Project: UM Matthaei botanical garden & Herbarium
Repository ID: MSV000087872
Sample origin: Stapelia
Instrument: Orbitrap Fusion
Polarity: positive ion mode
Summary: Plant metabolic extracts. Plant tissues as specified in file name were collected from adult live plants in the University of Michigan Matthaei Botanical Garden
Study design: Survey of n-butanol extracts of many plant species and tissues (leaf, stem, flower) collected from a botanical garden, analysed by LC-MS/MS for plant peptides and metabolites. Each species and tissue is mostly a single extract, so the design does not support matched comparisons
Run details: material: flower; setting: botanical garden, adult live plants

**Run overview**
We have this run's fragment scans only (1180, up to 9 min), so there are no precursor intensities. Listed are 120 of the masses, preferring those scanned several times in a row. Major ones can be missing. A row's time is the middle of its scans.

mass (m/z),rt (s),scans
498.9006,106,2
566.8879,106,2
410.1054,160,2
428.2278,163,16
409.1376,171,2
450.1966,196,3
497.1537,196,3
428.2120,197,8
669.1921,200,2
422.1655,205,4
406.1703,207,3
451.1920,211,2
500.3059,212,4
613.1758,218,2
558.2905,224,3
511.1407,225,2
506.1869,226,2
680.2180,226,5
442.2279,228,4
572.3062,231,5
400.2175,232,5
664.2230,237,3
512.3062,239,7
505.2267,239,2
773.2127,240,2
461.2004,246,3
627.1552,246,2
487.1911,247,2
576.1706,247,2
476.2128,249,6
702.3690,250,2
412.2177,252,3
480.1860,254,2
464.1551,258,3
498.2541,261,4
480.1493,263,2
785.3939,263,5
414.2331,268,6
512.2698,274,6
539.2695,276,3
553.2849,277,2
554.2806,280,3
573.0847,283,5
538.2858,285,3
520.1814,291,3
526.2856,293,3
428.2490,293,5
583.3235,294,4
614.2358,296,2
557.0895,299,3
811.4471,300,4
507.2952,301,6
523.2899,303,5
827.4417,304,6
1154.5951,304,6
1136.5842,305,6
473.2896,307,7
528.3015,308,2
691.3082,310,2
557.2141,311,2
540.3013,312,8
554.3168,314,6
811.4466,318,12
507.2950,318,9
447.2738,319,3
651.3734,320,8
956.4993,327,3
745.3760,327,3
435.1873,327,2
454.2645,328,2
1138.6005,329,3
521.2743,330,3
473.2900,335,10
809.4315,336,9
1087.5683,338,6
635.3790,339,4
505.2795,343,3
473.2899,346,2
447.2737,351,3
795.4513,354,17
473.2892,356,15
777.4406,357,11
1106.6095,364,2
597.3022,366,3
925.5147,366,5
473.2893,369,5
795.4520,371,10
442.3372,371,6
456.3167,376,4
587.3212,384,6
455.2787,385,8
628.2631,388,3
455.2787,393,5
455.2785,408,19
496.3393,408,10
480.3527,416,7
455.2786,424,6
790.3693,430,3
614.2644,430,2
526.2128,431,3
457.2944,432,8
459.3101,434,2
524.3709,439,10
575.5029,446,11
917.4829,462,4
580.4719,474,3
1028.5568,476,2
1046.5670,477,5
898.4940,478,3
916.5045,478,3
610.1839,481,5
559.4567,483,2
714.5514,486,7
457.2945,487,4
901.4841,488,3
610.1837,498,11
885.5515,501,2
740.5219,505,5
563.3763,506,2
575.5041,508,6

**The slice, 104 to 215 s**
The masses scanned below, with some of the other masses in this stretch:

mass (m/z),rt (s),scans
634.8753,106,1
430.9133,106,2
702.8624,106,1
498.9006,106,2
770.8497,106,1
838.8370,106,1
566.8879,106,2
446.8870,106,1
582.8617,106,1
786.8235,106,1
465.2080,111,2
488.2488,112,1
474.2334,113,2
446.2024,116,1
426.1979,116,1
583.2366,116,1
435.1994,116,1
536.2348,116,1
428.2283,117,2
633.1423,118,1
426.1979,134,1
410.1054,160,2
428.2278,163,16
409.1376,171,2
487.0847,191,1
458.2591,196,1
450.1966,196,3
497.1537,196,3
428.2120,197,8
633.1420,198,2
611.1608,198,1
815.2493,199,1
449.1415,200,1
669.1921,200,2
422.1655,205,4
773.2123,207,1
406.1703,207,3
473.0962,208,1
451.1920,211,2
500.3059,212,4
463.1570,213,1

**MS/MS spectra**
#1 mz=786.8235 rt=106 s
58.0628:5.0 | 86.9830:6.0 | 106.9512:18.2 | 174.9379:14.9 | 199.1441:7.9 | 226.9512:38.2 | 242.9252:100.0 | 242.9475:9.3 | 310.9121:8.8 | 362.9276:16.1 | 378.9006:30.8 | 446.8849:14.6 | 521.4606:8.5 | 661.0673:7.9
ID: Probably not a sample metabolite as such: salt cluster ion, C11H7O18F6Na9K+.

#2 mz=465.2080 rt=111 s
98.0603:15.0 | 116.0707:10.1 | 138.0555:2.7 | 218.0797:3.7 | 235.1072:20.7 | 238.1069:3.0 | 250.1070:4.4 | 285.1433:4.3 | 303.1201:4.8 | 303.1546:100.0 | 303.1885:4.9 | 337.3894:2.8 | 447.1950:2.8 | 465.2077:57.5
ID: Tentatively COC1=C(NC(CCC(N)=O)COC2OC(CO)C(O)C(O)C2O)CC(O)(CO)CC1=O or a related isomer (C19H32N2O11, [M+H]+).
Annotated peaks:
98.0603 C5H8NO+
116.0707 C5H10NO2+
235.1072 C12H15N2O3+
250.1070 C13H16NO4+
285.1433 C13H21N2O5+
303.1201 C12H19N2O7+
303.1546 C13H23N2O6+
465.2077 C19H33N2O11+ (precursor)
Ranked candidates for C19H32N2O11 [M+H]+:
COC1=C(NC(CCC(N)=O)COC2OC(CO)C(O)C(O)C2O)CC(O)(CO)CC1=O 38%
COC1=C(NC(CCC(N)=O)COC2C(CO)OC(O)C(O)C2O)CC(O)(CO)CC1=O 18%
COC1=C(NC(CO)CCC(N)=O)CC(CO)(OC2C(CO)OC(O)C(O)C2O)CC1=O 3%
none of these 41%

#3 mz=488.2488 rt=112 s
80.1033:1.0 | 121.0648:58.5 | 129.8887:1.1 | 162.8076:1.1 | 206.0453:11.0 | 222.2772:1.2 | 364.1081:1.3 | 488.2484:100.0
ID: Candidate ion formulas, none certain: C23H38NO10+, score 0.69. Under C23H38NO10+: assigned product ions: 206.0453 C10H8NO4+, 121.0648 C8H9O+.

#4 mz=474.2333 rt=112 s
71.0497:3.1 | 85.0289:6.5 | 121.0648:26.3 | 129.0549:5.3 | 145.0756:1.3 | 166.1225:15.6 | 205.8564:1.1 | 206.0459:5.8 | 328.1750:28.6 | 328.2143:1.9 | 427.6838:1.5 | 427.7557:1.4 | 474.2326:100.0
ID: C22H36NO10+; most likely C22H35NO10 as [M+H]+. No structure assigned. Class: Organooxygen compounds.
Annotated peaks:
71.0497 C4H7O+
85.0289 C4H5O2+
121.0648 C8H9O+
129.0549 C6H9O3+
166.1225 C10H16NO+
206.0459 C10H8NO4+
328.1750 C16H26NO6+
474.2326 C22H36NO10+ (precursor)
Ranked candidates for C22H35NO10 [M+H]+:
CC1OC(OC2C(Oc3ccc(CCN(C)C)cc3)OC(CO)C(O)C2O)C(O)C(O)C1O (in silico) 7%
CC1OC(OCC2OC(Oc3ccc(CCN(C)C)cc3)C(O)C(O)C2O)C(O)C(O)C1O (in silico) 6%
none of these 87%

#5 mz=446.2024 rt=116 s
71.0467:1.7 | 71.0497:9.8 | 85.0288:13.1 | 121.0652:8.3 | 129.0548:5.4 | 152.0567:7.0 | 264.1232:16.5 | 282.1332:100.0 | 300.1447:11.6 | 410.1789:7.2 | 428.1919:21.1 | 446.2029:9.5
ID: Tentative composition C20H32NO10+. Another ion of the same compound would help confirm this.
Annotated peaks:
71.0497 C4H7O+
85.0288 C4H5O2+
121.0652 C8H9O+
129.0548 C6H9O3+
264.1232 C14H18NO4+
282.1332 C14H20NO5+
300.1447 C14H22NO6+
428.1919 C20H30NO9+ loss of H2O
446.2029 C20H32NO10+ (precursor)

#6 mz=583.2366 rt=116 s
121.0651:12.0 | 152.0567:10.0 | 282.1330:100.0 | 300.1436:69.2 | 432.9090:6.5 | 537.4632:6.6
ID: Tentative composition C26H40NaO13+. A better scan would help confirm this.

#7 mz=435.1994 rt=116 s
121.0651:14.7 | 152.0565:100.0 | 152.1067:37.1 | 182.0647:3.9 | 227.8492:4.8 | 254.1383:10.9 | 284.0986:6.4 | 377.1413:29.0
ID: By mass alone: 121.0651 C8H9O+.

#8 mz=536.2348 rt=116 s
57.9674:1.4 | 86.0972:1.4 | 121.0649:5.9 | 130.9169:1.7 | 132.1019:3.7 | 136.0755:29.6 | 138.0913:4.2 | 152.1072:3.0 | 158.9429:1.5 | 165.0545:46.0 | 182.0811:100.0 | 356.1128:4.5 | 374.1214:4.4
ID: Tentative composition C23H38NO13+. A better scan would help confirm this.
Annotated peaks:
121.0649 C8H9O+
165.0545 C9H9O3+
182.0811 C9H12NO3+

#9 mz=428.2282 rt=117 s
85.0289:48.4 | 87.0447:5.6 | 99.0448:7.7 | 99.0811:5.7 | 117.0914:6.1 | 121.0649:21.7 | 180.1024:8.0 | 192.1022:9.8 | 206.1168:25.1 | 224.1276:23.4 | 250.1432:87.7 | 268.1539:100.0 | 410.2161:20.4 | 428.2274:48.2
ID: Tentative composition C21H34NO8+.
Annotated peaks:
85.0289 C4H5O2+
87.0447 C4H7O2+
99.0448 C5H7O2+
99.0811 C6H11O+
117.0914 C6H13O2+
121.0649 C8H9O+
180.1024 C10H14NO2+
192.1022 C11H14NO2+
206.1168 C12H16NO2+
224.1276 C12H18NO3+
250.1432 C14H20NO3+
268.1539 C14H22NO4+
410.2161 C21H32NO7+ loss of H2O
428.2274 C21H34NO8+ (precursor)

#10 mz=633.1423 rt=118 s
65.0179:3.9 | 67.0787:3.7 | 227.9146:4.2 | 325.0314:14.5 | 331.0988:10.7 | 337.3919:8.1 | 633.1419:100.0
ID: Tentatively RUTIN, CC1OC(OCC2OC(Oc3c(-c4ccc(O)c(O)c4)oc4cc(O)cc(O)c4c3=O)C(O)C(O)C2O)C(O)C(O)C1O or a related isomer (C27H30O16, [M+Na]+). Class: Flavonoids.
Annotated peaks:
325.0314 C15H10NaO7+
331.0988 C12H20NaO9+
633.1419 C27H30NaO16+ (precursor)

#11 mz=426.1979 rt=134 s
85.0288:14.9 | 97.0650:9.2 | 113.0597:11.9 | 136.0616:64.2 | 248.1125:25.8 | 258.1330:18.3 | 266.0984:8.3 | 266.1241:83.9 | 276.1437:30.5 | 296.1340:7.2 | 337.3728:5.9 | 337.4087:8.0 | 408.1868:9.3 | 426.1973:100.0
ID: Neutral losses: H2O to 408.1868. By mass alone: 97.0650 C6H9O+, 85.0288 C4H5O2+.

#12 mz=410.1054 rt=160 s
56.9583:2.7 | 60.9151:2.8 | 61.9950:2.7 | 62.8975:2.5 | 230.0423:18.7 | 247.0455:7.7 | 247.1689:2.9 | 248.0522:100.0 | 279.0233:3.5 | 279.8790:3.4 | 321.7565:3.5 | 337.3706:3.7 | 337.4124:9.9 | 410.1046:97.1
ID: Tentative composition C16H21NNaO10+.
Annotated peaks:
230.0423 C10H9NNaO4+
247.0455 C9H11O8+
248.0522 C10H11NNaO5+
410.1046 C16H21NNaO10+ (precursor)

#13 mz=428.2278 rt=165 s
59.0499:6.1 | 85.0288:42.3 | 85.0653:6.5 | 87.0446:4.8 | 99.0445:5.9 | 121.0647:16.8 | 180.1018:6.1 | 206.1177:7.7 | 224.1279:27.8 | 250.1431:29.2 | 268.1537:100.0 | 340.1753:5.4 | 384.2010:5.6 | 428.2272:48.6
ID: Tentative composition C21H34NO8+.
Annotated peaks:
59.0499 C3H7O+
85.0288 C4H5O2+
85.0653 C5H9O+
87.0446 C4H7O2+
99.0445 C5H7O2+
121.0647 C8H9O+
180.1018 C10H14NO2+
206.1177 C12H16NO2+
224.1279 C12H18NO3+
250.1431 C14H20NO3+
268.1537 C14H22NO4+
340.1753 C17H26NO6+ loss of C4H8O2
384.2010 C19H30NO7+ loss of C2H4O
428.2272 C21H34NO8+ (precursor)

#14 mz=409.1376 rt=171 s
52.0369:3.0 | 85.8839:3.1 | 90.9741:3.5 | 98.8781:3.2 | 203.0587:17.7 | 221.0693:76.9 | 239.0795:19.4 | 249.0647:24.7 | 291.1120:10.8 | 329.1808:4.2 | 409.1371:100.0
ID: Candidate ion formulas, none certain: C15H26N2O9P+, score 0.12.

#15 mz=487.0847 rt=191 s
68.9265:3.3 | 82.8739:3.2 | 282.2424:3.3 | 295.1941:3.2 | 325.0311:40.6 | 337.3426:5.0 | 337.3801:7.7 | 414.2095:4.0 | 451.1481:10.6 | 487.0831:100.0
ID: Tentative composition C21H20NaO12+.
Annotated peaks:
325.0311 C15H10NaO7+
487.0831 C21H20NaO12+ (precursor)
Ranked candidates for C21H20O12 [M+Na]+:
Bractein, O=C1C(=Cc2cc(O)c(O)c(O)c2)Oc2cc(O)cc(OC3OC(CO)C(O)C(O)C3O)c21 37%
Bracteatin 6-O-glucoside, O=C1C(=Cc2cc(O)c(O)c(O)c2)Oc2cc(OC3OC(CO)C(O)C(O)C3O)cc(O)c21 7%
none of these 56%

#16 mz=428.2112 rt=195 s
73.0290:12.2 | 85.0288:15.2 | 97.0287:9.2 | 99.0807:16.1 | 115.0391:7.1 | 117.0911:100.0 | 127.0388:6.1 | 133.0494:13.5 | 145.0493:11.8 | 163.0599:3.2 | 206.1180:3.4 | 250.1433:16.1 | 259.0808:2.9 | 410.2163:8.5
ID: C17H34NO11+; most likely C17H30O11 as [M+NH4]+. No structure assigned.
Annotated peaks:
73.0290 C3H5O2+
85.0288 C4H5O2+
97.0287 C5H5O2+
99.0807 C6H11O+
115.0391 C5H7O3+
117.0911 C6H13O2+
127.0388 C6H7O3+
133.0494 C5H9O4+
145.0493 C6H9O4+
250.1433 C14H20NO3+

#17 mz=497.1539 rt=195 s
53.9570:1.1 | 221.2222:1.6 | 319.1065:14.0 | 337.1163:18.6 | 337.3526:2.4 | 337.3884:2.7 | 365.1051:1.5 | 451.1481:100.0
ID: Neutral losses: CH2O2 to 451.1481. Candidate ion formulas, none certain: C25H25N2O9+, score 0.28.

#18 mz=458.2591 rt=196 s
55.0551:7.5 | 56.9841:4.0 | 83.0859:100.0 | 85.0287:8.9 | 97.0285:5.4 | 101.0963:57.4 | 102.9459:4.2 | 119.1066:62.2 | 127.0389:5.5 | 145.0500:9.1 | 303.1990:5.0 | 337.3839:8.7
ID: Tentative composition C19H40NO11+. Another ion of the same compound would help confirm this.
Annotated peaks:
55.0551 C4H7+
83.0859 C6H11+
85.0287 C4H5O2+
97.0285 C5H5O2+
101.0963 C6H13O+
119.1066 C6H15O2+
127.0389 C6H7O3+
145.0500 C6H9O4+

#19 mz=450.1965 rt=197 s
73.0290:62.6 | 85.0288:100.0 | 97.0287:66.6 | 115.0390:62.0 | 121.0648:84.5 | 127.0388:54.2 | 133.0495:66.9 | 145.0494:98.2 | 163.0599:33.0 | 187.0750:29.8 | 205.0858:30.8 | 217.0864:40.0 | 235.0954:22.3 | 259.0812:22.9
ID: Tentatively OCC1OC(OCCc2ccc(O)cc2)C(OC2OCC(O)C(O)C2O)C(O)C1O or a related isomer (C19H28O11, [M+NH4]+). Class: Organooxygen compounds.
Annotated peaks:
73.0290 C3H5O2+
85.0288 C4H5O2+
97.0287 C5H5O2+
115.0390 C5H7O3+
121.0648 C8H9O+
127.0388 C6H7O3+
133.0495 C5H9O4+
145.0494 C6H9O4+
163.0599 C6H11O5+
187.0750 C12H11O2+
205.0858 C12H13O3+
217.0864 C13H13O3+
259.0812 C11H15O7+
Ranked candidates for C19H28O11 [M+NH4]+:
OCC1OC(OCCc2ccc(O)cc2)C(OC2OCC(O)C(O)C2O)C(O)C1O 29%
OCCc1ccc(OC2OC(COC3OCC(O)C(O)C3O)C(O)C(O)C2O)cc1 9%
Oc1ccc(CCOC2OC(COC3OCC(O)C(O)C3O)C(O)C(O)C2O)cc1 8%
Darendoside A, OCC1OC(OCCc2ccc(O)cc2)C(OC2OCC(O)(CO)C2O)C(O)C1O 3%
none of these 51%

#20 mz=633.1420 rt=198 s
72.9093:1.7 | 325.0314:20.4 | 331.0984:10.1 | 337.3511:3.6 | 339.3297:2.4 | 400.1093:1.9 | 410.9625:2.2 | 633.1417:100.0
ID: C27H30NaO16+; most likely C27H30O16 as [M+Na]+. No structure assigned.
Annotated peaks:
325.0314 C15H10NaO7+
331.0984 C21H15O4+
633.1417 C27H30NaO16+ (precursor)
Ranked candidates for C27H30O16 [M+Na]+:
CC1OC(OCC(O)C2OC(Oc3c(-c4ccc(O)c(O)c4)oc4cc(O)cc(O)c4c3=O)C(O)C2O)C(O)C(O)C1O 34%
CC1OC(OCC2OC(Oc3cc(O)cc4oc(-c5ccc(O)c(O)c5)c(O)c(=O)c34)C(O)C(O)C2O)C(O)C(O)C1O 14%
CC1OC(OC2C(O)C(CO)OC(Oc3cc(O)c4c(=O)c(O)c(-c5ccc(O)c(O)c5)oc4c3)C2O)C(O)C(O)C1O 8%
none of these 44%

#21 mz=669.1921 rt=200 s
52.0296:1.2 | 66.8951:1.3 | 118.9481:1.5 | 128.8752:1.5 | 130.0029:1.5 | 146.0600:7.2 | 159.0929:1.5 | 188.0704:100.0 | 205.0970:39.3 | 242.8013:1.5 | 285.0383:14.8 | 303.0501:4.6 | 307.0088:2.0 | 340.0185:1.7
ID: Candidate ion formulas, none certain: C32H33N2O14+, score 0.18.

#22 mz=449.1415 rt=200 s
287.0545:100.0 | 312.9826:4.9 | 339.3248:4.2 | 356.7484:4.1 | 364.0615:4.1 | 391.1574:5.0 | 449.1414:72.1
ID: Comes out with scan 16, and the two masses fit one molecule, C17H30O11, as [M+NH4]+ there and [M+K]+ here. So this ion is probably C17H30KO11+.
Annotated peaks:
287.0545 C10H16KO7+
449.1414 C17H30KO11+ (precursor)

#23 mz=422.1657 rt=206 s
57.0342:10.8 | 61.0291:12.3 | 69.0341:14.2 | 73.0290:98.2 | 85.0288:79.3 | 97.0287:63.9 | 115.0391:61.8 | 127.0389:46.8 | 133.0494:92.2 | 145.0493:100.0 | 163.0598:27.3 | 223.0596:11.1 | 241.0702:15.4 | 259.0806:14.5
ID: C17H28NO11+; most likely C17H24O11 as [M+NH4]+. No structure assigned. Class: Organooxygen compounds.
Annotated peaks:
57.0342 C3H5O+
61.0291 C2H5O2+
69.0341 C4H5O+
73.0290 C3H5O2+
85.0288 C4H5O2+
97.0287 C5H5O2+
115.0391 C5H7O3+
127.0389 C6H7O3+
133.0494 C5H9O4+
145.0493 C6H9O4+
163.0598 C6H11O5+
223.0596 C11H11O5+
241.0702 C11H13O6+
259.0806 C11H15O7+
Ranked candidates for C17H24O11 [M+NH4]+:
Oc1ccc(OC2OC(COC3OCC(O)C(O)C3O)C(O)C(O)C2O)cc1 (in silico) 8%
Oc1ccccc1OC1OC(COC2OCC(O)C(O)C2O)C(O)C(O)C1O 5%
none of these 87%

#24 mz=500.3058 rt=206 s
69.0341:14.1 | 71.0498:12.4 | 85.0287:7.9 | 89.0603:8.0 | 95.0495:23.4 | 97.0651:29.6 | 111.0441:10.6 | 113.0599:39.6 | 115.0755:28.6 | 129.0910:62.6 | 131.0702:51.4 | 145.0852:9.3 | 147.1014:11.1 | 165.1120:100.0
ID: C22H46NO11+; most likely C22H42O11 as [M+NH4]+. No structure assigned.
Annotated peaks:
69.0341 C4H5O+
71.0498 C4H7O+
85.0287 C4H5O2+
89.0603 C4H9O2+
95.0495 C6H7O+
97.0651 C6H9O+
111.0441 C6H7O2+
113.0599 C6H9O2+
115.0755 C6H11O2+
129.0910 C7H13O2+
131.0702 C6H11O3+
145.0852 C7H13O3+
147.1014 C7H15O3+
165.1120 C7H17O4+

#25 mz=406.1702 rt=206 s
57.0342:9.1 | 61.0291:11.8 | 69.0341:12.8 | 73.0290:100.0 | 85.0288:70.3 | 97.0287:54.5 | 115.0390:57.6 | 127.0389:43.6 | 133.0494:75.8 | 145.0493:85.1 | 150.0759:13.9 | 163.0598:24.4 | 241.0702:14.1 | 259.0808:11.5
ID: Tentatively OC1COC(OCC2OC(Oc3ccccc3)C(O)C(O)C2O)C(O)C1O or a related isomer (C17H24O10, [M+NH4]+).
Annotated peaks:
57.0342 C3H5O+
61.0291 C2H5O2+
69.0341 C4H5O+
73.0290 C3H5O2+
85.0288 C4H5O2+
97.0287 C5H5O2+
115.0390 C5H7O3+
127.0389 C6H7O3+
133.0494 C5H9O4+
145.0493 C6H9O4+
150.0759 C5H12NO4+
163.0598 C6H11O5+
241.0702 C11H13O6+
259.0808 C11H15O7+

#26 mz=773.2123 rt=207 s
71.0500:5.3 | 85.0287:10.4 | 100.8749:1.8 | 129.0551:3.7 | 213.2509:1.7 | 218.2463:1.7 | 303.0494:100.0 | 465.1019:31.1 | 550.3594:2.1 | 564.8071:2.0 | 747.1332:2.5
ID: C33H41O21+; most likely C33H40O21 as [M+H]+. No structure assigned. Class: Flavonoids.
Annotated peaks:
71.0500 C4H7O+
85.0287 C4H5O2+
303.0494 C15H11O7+
465.1019 C21H21O12+
Ranked candidates for C33H40O21 [M+H]+:
CC1OC(OC2C(Oc3c(-c4ccc(O)c(O)c4)oc4cc(OC5OC(CO)C(O)C(O)C5O)cc(O)c4c3=O)OC(CO)C(O)C2O)C(O)C(O)C1O 8%
CC1OC(OCC2OC(Oc3c(-c4ccc(O)cc4)oc4cc(O)c(OC5OC(CO)C(O)C(O)C5O)c(O)c4c3=O)C(O)C(O)C2O)C(O)C(O)C1O 4%
CC1OC(OCC2OC(Oc3cc(O)c4c(=O)c(OC5OC(CO)C(O)C(O)C5O)c(-c5ccc(O)c(O)c5)oc4c3)C(O)C(O)C2O)C(O)C(O)C1O 3%
none of these 85%

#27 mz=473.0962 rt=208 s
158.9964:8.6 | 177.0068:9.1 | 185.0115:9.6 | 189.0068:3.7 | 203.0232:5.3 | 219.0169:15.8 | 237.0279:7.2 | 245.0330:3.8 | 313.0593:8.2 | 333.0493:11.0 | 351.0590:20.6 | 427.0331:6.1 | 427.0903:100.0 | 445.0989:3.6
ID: Neutral losses: CH2O2 to 427.0903. Candidate ion formulas, none certain: C19H22ClN2O10+, score 0.18.

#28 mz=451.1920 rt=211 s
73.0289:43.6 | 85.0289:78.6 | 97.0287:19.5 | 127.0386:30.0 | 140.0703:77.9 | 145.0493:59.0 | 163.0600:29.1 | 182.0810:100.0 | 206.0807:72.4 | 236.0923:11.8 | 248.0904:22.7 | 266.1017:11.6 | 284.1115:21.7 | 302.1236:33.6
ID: C18H31N2O11+; most likely C18H27NO11 as [M+NH4]+. No structure assigned.
Annotated peaks:
73.0289 C3H5O2+
85.0289 C4H5O2+
97.0287 C5H5O2+
127.0386 C6H7O3+
140.0703 C7H10NO2+
145.0493 C6H9O4+
163.0600 C6H11O5+
182.0810 C9H12NO3+
206.0807 C11H12NO3+
236.0923 C12H14NO4+
302.1236 C13H20NO7+

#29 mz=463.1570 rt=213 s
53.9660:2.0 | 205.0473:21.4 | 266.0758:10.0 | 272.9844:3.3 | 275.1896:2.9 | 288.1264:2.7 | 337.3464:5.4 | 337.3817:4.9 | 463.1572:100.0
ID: Tentative composition C21H28NaO10+.
Annotated peaks:
205.0473 C9H10NaO4+
266.0758 C11H15NaO6+•
272.9844 C7H6NaO10+
463.1572 C21H28NaO10+ (precursor)

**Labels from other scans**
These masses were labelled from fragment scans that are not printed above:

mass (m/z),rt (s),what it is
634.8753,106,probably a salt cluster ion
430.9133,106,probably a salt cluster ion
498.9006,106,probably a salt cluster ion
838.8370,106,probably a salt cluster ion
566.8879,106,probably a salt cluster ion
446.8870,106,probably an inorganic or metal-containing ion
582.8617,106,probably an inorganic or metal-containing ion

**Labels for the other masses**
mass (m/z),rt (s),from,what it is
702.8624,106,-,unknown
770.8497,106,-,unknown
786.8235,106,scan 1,probably a salt cluster ion
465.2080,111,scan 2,"tentatively COC1=C(NC(CCC(N)=O)COC2OC(CO)C(O)C(O)C2O)CC(O)(CO)CC1=O or an isomer, C19H32N2O11 [M+H]+"
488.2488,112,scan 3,unknown
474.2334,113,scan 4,probably C22H35NO10 [M+H]+
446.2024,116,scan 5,tentatively C20H32NO10+
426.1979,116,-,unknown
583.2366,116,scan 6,tentatively C26H40NaO13+
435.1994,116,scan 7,unknown
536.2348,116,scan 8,tentatively C23H38NO13+
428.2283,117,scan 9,tentatively C21H34NO8+
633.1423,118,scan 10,"tentatively RUTIN or an isomer, C27H30O16 [M+Na]+"
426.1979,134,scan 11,unknown
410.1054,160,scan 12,tentatively C16H21NNaO10+
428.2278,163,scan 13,tentatively C21H34NO8+
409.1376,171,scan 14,unknown
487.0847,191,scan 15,tentatively C21H20NaO12+
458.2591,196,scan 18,tentatively C19H40NO11+
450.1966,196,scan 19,"tentatively OCC1OC(OCCc2ccc(O)cc2)C(OC2OCC(O)C(O)C2O)C(O)C1O or an isomer, C19H28O11 [M+NH4]+"
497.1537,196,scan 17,unknown
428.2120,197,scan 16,probably C17H30O11 [M+NH4]+
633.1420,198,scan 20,probably C27H30O16 [M+Na]+
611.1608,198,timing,probably [M+H]+ of the molecule that gives 633.1420 (C27H30O16)
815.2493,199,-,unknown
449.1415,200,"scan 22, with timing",probably [M+K]+ of the molecule that gives 428.2120 (C17H30O11)
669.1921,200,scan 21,unknown
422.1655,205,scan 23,probably C17H24O11 [M+NH4]+
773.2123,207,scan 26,probably C33H40O21 [M+H]+
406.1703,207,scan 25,"tentatively OC1COC(OCC2OC(Oc3ccccc3)C(O)C(O)C2O)C(O)C1O or an isomer, C17H24O10 [M+NH4]+"
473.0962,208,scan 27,unknown
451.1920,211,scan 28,probably C18H27NO11 [M+NH4]+
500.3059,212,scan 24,probably C22H42O11 [M+NH4]+
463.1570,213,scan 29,tentatively C21H28NaO10+

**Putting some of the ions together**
- At 197 s, 2 masses probably come from one molecule, C17H30O11: 428.2120 [M+NH4]+ and 449.1415 [M+K]+.
- At 198 s, 2 masses probably come from one molecule, C27H30O16: 633.1420 [M+Na]+ and 611.1608 [M+H]+.